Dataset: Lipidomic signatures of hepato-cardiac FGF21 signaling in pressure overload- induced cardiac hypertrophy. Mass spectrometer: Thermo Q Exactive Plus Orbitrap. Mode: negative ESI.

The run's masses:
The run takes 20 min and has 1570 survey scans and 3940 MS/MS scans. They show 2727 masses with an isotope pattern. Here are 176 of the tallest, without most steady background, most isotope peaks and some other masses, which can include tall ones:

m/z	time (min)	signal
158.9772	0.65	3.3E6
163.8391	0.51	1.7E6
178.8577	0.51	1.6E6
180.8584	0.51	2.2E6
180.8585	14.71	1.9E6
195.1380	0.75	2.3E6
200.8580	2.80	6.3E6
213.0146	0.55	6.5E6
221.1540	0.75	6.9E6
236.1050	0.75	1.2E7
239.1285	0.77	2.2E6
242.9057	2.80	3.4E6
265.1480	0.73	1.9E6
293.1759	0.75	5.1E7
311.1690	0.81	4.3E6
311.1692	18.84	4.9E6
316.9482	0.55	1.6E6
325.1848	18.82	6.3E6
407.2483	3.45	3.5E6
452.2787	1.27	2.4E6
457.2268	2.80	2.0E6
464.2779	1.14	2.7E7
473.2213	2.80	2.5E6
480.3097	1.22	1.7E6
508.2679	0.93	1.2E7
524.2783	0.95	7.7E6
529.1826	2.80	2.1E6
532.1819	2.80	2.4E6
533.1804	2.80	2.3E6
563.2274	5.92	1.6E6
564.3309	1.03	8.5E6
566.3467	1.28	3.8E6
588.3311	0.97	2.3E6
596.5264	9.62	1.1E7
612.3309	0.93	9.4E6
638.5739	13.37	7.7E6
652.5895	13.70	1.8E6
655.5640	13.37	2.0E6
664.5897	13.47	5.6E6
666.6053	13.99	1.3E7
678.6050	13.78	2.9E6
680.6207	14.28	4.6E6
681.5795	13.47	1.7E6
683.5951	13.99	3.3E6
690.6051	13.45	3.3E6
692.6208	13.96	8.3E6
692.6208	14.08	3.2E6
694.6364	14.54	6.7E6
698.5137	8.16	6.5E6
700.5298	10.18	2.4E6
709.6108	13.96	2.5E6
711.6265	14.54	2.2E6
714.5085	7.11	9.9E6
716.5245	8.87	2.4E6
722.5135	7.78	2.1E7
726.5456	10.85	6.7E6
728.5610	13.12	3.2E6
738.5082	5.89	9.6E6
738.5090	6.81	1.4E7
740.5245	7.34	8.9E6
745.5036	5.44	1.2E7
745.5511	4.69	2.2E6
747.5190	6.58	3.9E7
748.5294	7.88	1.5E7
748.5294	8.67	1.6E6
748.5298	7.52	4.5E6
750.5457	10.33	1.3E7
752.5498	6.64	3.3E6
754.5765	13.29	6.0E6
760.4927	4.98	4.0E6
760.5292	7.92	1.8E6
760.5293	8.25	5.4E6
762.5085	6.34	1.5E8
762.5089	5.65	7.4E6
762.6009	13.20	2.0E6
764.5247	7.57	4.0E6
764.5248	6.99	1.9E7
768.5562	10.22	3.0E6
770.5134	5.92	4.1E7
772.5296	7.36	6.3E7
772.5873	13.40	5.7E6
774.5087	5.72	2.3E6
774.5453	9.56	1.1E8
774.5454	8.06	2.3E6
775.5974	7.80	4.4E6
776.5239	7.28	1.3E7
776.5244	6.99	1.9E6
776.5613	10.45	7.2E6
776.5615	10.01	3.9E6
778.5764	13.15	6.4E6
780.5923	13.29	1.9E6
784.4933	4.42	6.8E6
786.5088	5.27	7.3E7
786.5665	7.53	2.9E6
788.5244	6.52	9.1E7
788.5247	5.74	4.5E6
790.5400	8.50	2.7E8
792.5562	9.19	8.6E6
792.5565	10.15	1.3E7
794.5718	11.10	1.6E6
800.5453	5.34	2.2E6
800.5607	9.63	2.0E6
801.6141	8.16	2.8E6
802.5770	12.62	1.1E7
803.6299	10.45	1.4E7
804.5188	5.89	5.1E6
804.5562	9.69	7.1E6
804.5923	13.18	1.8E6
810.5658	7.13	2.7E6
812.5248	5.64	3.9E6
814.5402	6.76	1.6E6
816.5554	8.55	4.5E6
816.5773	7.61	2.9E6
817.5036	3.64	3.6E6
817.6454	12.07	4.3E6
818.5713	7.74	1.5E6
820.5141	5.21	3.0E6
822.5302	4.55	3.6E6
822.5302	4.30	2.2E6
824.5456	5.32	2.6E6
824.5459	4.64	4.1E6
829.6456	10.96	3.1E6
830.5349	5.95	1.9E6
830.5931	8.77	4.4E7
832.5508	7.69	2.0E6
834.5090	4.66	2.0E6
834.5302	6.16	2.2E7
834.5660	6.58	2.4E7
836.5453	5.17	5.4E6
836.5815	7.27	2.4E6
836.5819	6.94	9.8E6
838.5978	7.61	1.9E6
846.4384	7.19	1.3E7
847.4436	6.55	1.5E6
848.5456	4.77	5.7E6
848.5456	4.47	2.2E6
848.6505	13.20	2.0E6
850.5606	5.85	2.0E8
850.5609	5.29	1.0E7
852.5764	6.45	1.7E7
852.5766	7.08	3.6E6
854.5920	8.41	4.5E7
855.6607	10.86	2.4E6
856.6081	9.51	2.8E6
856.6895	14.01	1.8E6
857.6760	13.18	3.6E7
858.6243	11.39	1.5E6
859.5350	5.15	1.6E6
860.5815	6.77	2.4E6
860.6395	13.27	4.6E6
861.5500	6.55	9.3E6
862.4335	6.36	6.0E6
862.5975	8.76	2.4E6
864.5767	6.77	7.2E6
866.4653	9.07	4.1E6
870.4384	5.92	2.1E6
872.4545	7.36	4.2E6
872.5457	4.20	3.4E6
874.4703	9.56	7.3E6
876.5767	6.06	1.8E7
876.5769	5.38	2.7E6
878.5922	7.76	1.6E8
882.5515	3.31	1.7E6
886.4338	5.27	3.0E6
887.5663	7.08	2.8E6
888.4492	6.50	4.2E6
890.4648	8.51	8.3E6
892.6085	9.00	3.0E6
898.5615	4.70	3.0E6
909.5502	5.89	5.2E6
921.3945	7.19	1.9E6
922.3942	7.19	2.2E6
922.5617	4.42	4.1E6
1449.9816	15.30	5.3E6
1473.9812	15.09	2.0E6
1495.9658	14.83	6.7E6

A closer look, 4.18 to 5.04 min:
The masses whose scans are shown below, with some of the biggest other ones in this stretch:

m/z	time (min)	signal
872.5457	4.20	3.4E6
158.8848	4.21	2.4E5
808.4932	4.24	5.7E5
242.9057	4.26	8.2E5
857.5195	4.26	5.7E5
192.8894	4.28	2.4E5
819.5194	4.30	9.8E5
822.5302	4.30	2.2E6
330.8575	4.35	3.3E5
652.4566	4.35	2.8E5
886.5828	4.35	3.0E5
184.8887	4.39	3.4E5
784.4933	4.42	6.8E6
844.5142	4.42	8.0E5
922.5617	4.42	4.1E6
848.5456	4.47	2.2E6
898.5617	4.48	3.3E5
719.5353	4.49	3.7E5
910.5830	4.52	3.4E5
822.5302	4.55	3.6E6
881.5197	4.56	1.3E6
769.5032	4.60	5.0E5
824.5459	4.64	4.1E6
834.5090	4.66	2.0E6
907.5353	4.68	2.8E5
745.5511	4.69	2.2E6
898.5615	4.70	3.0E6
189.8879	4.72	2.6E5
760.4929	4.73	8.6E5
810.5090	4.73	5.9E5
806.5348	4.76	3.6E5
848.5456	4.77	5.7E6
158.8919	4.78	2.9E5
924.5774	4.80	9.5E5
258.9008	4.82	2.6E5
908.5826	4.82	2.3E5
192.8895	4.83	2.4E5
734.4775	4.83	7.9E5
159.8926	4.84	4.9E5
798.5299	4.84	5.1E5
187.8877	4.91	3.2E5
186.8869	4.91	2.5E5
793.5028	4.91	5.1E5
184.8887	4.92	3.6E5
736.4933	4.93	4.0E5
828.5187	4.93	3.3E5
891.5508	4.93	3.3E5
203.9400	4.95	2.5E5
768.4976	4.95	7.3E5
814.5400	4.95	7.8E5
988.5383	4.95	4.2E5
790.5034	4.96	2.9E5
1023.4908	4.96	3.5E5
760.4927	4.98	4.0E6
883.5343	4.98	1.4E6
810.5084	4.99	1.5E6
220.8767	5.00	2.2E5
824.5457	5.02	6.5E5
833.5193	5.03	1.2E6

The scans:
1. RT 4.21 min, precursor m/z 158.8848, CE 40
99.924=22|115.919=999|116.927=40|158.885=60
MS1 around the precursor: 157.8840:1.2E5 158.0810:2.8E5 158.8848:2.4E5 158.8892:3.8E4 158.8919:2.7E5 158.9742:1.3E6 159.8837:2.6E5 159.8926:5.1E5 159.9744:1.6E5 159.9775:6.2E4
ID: Reads as inorganic or metal-containing ion. Estimated probability 0.80. The spectrum may be mixed.

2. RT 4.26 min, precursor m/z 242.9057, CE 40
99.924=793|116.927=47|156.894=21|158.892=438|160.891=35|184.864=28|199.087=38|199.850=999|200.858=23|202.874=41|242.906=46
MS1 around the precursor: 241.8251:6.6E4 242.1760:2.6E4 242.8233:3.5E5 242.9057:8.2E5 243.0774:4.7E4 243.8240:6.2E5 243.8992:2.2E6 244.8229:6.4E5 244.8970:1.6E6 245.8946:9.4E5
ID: Reads as inorganic or metal-containing ion. Estimated probability 0.80.

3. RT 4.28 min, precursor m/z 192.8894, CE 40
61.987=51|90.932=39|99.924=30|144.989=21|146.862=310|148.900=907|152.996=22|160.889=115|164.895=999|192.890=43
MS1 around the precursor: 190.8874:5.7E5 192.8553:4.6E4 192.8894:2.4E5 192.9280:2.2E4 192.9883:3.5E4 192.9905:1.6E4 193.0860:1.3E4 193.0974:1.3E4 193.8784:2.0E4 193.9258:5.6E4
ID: Reads as inorganic or metal-containing ion. Estimated probability 0.80.

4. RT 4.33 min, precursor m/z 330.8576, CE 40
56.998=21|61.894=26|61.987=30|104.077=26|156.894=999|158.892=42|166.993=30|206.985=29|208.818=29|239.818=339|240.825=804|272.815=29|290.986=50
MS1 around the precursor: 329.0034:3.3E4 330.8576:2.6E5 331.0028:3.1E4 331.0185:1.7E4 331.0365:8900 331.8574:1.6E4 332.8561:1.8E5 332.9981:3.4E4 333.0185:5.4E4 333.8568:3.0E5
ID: Reads as inorganic or metal-containing ion. Estimated probability 0.80.

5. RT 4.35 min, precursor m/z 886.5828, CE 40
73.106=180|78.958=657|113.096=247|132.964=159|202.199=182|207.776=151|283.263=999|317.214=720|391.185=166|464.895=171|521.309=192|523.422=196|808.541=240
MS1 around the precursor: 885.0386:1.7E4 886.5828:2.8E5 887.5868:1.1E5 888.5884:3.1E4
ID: Best ion formula, uncertain: C47H85NO12P-.

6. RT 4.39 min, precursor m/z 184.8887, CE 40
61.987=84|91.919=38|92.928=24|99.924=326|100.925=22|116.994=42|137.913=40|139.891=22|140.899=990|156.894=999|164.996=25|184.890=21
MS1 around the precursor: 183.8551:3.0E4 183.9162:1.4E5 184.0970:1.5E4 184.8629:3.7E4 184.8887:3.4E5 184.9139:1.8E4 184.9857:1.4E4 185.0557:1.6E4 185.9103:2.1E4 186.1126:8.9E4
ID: Reads as inorganic or metal-containing ion. Estimated probability 0.80.

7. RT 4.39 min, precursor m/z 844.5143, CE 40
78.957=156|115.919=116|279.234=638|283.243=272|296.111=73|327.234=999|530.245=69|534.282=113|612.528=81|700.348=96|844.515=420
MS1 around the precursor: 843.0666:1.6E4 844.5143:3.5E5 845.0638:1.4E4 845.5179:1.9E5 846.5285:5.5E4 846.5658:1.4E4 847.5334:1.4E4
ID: Best ion formula, uncertain: C47H75NO10P-. Estimated probability 0.87.

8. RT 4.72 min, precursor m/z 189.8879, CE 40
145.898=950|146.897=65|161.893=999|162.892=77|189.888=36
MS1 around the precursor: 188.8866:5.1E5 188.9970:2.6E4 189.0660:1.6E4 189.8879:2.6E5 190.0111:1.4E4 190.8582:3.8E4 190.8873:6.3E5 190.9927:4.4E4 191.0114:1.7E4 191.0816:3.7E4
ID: Reads as inorganic or metal-containing ion. Estimated probability 0.80.

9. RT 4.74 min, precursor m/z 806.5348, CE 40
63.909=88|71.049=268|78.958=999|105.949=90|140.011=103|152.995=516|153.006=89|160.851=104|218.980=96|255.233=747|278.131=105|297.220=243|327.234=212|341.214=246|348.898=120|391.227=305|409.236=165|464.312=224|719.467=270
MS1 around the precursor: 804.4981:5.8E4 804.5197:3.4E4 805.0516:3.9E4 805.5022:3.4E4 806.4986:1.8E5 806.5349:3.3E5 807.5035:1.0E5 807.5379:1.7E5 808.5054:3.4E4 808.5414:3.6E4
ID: Best ion formula, uncertain: C45H77NO9P-. Estimated probability 0.66. Likely class: Glycerophospholipids.

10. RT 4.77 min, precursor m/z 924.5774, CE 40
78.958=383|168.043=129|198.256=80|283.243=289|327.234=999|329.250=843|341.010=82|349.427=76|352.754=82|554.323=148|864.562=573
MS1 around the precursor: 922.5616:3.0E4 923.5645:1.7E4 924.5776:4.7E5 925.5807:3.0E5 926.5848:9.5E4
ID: Tentatively the lipid PC 44:11 (C52H82NO8P, [M+HCOO]-). Estimated probability 0.54.

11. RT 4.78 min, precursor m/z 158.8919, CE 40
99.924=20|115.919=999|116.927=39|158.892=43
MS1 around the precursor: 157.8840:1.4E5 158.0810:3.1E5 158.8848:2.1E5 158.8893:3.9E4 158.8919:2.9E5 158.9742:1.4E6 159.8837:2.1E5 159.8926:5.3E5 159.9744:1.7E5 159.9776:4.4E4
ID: Reads as inorganic or metal-containing ion. Estimated probability 0.80. The spectrum may be mixed.

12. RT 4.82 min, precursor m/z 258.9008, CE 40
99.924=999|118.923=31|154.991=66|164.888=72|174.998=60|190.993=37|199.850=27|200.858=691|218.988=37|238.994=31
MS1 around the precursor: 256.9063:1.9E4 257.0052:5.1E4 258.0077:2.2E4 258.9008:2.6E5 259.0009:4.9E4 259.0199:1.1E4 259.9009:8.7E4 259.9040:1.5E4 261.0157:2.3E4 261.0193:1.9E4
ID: Reads as inorganic or metal-containing ion. Estimated probability 0.80.

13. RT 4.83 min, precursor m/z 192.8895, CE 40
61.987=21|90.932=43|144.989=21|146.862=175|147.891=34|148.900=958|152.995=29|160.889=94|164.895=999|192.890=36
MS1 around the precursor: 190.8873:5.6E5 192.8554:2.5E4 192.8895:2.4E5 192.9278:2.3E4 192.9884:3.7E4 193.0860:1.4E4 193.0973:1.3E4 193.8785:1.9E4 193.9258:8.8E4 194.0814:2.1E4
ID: Reads as inorganic or metal-containing ion. Estimated probability 0.80.

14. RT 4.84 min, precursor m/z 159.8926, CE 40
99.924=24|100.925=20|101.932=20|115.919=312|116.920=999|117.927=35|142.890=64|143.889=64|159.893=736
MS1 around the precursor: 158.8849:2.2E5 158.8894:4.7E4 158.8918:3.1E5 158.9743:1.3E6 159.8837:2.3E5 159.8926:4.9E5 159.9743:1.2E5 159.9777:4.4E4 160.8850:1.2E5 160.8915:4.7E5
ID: Reads as inorganic or metal-containing ion. Estimated probability 0.80.

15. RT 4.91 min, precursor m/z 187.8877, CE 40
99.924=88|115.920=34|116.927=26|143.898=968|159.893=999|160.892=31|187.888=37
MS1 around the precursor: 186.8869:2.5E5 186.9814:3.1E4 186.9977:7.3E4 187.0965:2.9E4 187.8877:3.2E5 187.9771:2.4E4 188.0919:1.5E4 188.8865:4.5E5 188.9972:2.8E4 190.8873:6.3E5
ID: Reads as inorganic or metal-containing ion. Estimated probability 0.80.

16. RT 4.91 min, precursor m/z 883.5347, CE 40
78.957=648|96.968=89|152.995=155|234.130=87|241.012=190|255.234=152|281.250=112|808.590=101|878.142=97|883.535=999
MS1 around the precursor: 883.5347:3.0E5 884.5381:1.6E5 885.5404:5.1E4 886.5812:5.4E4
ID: Best ion formula, uncertain: C47H80O13P-.

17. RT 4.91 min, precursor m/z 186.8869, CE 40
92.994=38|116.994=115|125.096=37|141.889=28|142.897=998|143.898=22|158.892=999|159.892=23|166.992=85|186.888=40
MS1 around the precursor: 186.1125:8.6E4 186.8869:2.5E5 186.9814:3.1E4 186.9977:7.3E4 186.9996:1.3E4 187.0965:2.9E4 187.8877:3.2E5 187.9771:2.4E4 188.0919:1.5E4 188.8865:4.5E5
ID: Reads as inorganic or metal-containing ion. Estimated probability 0.80.

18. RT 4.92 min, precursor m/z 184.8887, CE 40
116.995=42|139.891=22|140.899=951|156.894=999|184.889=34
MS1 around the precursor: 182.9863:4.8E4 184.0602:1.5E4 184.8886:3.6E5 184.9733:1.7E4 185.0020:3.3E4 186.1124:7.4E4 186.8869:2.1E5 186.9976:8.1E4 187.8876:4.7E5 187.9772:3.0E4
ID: Reads as inorganic or metal-containing ion. Estimated probability 0.80.

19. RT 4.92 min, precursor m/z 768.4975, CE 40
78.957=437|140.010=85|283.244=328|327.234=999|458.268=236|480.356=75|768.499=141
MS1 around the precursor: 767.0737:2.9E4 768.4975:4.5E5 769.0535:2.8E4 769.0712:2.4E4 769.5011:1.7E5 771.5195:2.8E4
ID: Probably PE O-40:10, C45H72NO7P, as [M-H]-. Estimated probability 0.83.

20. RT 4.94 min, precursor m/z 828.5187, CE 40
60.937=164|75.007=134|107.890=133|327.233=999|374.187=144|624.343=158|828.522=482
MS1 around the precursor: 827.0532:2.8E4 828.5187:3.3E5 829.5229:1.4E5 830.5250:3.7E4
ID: Probably PE 42:9;O, C47H76NO9P, as [M-H]-. A better scan would help confirm this. Estimated probability 0.79.

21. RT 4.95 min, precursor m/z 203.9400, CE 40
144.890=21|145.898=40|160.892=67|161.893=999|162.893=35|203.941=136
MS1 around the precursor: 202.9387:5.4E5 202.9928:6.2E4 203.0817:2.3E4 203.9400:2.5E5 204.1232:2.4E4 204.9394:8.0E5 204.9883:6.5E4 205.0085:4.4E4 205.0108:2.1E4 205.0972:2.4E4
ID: Reads as inorganic or metal-containing ion. Estimated probability 0.80.

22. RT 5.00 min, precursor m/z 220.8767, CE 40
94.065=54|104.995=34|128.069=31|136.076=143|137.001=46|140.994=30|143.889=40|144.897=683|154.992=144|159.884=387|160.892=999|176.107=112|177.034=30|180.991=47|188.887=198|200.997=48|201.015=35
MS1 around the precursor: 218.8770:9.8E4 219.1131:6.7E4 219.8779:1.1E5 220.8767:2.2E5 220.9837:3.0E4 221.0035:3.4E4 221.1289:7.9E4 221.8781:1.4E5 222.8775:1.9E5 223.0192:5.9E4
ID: Reads as inorganic or metal-containing ion. Estimated probability 0.80.

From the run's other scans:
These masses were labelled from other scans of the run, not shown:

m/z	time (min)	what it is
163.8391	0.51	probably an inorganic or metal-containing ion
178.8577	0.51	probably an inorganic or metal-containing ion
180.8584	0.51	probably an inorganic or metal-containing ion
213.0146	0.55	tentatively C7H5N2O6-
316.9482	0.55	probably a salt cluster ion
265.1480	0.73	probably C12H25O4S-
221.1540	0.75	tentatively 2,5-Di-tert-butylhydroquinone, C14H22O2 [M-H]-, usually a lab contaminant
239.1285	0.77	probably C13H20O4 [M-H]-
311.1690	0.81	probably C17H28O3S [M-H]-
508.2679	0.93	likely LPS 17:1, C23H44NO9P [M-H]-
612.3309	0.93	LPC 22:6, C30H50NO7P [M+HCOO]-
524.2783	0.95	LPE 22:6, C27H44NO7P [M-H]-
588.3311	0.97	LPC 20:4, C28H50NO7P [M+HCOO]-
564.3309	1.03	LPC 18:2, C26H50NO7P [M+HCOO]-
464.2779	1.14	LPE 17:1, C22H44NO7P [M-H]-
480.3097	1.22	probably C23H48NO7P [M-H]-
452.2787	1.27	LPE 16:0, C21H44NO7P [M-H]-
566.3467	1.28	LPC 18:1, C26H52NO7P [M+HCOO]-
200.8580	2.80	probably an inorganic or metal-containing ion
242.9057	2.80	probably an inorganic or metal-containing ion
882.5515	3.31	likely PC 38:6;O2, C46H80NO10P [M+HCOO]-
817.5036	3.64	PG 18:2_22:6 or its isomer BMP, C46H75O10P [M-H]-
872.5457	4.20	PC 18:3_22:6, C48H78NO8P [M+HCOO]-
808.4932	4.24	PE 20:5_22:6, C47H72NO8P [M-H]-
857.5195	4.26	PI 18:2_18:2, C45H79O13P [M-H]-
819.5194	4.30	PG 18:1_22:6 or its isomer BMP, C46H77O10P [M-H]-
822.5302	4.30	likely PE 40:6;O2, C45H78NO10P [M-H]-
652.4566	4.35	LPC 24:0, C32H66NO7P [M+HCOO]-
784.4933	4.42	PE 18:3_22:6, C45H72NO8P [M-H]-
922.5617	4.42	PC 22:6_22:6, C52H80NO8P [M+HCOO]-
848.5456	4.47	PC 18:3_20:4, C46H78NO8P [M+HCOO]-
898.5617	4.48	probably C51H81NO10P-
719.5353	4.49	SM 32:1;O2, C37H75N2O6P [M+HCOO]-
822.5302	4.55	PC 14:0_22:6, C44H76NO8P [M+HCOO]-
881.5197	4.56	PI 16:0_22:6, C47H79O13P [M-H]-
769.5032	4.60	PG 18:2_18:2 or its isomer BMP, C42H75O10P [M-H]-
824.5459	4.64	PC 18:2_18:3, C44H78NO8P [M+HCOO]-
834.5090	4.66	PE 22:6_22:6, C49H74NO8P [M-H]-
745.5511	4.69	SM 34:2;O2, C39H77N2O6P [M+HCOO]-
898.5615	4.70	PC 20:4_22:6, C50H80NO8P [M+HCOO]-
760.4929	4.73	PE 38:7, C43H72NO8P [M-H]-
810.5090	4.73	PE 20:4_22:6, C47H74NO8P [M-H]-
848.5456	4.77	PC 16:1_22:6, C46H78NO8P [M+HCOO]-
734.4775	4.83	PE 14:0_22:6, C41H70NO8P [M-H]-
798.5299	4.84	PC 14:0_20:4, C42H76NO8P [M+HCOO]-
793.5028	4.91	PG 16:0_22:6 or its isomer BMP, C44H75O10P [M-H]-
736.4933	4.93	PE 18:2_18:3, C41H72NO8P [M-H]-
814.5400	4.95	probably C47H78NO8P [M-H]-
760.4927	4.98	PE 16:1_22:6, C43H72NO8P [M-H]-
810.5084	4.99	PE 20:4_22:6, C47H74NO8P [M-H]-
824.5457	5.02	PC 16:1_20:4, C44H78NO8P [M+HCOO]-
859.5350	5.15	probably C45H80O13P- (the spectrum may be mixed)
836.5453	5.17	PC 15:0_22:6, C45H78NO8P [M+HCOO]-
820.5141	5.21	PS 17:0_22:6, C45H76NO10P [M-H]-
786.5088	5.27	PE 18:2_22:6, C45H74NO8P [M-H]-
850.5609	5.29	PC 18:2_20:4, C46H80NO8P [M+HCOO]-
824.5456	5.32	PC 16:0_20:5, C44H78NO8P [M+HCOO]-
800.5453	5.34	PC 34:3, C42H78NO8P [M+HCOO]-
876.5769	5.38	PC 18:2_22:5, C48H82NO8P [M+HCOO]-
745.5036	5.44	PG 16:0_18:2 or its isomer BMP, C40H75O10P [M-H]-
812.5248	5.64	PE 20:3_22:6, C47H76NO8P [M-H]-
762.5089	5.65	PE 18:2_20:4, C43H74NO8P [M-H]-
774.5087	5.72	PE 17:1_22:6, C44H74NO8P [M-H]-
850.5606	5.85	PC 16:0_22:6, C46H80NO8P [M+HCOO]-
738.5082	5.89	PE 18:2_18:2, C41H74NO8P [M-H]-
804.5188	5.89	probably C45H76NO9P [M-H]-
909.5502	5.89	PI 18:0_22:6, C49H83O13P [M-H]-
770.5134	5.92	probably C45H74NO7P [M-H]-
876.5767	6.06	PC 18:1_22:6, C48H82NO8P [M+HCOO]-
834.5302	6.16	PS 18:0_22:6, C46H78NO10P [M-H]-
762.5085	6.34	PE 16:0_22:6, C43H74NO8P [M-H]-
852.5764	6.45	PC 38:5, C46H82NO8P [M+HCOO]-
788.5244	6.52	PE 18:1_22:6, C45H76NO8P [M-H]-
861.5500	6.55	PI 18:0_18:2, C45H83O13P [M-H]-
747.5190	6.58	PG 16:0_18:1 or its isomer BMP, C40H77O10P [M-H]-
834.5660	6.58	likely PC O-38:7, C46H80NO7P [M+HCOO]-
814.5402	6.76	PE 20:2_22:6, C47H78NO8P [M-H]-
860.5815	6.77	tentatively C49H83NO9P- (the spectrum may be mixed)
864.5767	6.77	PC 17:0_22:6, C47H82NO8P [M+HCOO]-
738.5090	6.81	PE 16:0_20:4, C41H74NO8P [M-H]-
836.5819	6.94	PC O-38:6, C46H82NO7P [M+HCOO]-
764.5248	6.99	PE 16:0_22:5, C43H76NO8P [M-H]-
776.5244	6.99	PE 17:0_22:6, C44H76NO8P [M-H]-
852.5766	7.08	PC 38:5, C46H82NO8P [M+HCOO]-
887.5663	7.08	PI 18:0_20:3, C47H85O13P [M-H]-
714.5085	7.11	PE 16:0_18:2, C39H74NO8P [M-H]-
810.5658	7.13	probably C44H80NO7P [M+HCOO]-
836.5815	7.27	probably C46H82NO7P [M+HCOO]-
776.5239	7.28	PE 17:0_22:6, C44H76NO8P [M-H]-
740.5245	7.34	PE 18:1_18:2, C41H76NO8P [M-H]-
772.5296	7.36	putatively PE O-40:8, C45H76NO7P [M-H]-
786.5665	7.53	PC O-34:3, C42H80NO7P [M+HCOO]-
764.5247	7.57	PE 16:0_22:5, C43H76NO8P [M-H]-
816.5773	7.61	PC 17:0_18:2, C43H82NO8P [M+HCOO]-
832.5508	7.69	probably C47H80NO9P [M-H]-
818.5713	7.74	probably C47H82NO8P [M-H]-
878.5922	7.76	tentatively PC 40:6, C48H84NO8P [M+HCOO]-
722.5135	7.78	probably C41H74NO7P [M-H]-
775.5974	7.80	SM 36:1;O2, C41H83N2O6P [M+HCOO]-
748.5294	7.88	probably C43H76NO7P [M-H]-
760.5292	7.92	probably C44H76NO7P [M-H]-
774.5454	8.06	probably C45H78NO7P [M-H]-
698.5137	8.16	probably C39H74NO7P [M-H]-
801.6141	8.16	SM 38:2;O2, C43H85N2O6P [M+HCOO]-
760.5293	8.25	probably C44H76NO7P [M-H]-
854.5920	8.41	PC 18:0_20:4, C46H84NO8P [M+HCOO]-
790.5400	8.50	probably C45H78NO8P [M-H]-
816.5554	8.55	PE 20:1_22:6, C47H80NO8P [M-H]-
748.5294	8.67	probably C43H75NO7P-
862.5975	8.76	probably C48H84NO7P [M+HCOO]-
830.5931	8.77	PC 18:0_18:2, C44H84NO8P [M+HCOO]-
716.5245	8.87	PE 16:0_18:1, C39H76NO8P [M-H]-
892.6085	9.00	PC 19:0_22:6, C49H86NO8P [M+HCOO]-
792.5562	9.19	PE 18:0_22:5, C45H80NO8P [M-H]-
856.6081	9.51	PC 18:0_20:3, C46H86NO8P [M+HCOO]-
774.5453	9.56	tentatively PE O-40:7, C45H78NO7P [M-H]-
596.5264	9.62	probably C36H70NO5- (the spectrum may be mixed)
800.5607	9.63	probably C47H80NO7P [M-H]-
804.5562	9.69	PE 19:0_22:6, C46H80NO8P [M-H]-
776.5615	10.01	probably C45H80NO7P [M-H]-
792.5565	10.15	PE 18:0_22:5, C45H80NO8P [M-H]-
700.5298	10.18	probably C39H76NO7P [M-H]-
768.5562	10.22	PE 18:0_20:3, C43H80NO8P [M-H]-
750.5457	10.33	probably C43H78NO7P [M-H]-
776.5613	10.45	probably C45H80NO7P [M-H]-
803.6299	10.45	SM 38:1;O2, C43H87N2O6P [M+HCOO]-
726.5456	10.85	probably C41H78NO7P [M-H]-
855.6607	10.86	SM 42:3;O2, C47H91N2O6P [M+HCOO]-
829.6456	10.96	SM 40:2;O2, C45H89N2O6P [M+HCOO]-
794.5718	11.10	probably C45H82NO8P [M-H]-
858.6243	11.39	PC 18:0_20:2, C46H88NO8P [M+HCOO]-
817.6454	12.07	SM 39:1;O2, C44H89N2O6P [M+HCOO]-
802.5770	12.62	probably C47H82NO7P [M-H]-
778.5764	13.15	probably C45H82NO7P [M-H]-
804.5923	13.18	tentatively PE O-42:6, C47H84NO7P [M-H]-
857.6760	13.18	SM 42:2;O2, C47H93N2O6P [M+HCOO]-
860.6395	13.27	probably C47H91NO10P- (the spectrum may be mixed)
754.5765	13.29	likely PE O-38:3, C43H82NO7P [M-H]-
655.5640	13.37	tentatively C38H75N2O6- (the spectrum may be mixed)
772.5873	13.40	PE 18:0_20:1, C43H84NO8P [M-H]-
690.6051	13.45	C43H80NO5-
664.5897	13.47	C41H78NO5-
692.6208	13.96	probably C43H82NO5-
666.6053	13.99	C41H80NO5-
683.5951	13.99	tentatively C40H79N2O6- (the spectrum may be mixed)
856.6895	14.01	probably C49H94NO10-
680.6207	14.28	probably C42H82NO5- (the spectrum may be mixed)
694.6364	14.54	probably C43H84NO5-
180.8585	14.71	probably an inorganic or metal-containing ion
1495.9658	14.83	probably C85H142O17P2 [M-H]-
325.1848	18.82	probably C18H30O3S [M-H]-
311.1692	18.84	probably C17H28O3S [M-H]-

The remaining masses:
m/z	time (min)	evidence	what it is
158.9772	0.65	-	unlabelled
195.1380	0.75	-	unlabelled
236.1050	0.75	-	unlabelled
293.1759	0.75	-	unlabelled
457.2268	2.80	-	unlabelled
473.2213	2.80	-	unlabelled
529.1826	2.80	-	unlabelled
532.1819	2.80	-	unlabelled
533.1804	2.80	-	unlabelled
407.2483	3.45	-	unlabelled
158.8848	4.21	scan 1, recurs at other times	probably an inorganic or metal-containing ion (perhaps background, or a peak's tail)
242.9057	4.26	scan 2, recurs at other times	probably an inorganic or metal-containing ion (perhaps background, or a peak's tail)
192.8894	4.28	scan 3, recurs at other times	probably an inorganic or metal-containing ion (perhaps background, or a peak's tail)
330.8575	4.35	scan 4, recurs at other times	probably an inorganic or metal-containing ion (perhaps background, or a peak's tail)
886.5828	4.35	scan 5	tentatively C47H85NO12P-
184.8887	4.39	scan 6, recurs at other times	probably an inorganic or metal-containing ion (perhaps background, or a peak's tail)
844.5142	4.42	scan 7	tentatively C47H75NO10P-
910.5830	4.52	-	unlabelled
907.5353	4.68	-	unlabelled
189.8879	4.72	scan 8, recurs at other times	probably an inorganic or metal-containing ion (perhaps background, or a peak's tail)
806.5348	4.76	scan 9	tentatively C45H77NO9P-
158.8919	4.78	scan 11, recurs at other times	probably an inorganic or metal-containing ion (perhaps background, or a peak's tail)
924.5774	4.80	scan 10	tentatively PC 44:11, C52H82NO8P [M+HCOO]-
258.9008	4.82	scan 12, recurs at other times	probably an inorganic or metal-containing ion (perhaps background, or a peak's tail)
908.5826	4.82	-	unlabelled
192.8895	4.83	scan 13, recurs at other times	probably an inorganic or metal-containing ion (perhaps background, or a peak's tail)
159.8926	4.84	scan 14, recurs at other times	probably an inorganic or metal-containing ion (perhaps background, or a peak's tail)
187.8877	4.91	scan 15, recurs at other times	probably an inorganic or metal-containing ion (perhaps background, or a peak's tail)
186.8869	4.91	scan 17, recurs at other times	probably an inorganic or metal-containing ion (perhaps background, or a peak's tail)
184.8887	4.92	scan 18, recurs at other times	probably an inorganic or metal-containing ion (perhaps background, or a peak's tail)
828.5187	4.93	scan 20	likely PE 42:9;O, C47H76NO9P [M-H]-
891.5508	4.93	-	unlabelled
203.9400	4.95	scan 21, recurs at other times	probably an inorganic or metal-containing ion (perhaps background, or a peak's tail)
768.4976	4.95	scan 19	likely PE O-40:10, C45H72NO7P [M-H]-
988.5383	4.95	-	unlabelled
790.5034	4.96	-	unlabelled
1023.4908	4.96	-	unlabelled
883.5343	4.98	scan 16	tentatively C47H80O13P-
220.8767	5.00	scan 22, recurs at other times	probably an inorganic or metal-containing ion (perhaps background, or a peak's tail)
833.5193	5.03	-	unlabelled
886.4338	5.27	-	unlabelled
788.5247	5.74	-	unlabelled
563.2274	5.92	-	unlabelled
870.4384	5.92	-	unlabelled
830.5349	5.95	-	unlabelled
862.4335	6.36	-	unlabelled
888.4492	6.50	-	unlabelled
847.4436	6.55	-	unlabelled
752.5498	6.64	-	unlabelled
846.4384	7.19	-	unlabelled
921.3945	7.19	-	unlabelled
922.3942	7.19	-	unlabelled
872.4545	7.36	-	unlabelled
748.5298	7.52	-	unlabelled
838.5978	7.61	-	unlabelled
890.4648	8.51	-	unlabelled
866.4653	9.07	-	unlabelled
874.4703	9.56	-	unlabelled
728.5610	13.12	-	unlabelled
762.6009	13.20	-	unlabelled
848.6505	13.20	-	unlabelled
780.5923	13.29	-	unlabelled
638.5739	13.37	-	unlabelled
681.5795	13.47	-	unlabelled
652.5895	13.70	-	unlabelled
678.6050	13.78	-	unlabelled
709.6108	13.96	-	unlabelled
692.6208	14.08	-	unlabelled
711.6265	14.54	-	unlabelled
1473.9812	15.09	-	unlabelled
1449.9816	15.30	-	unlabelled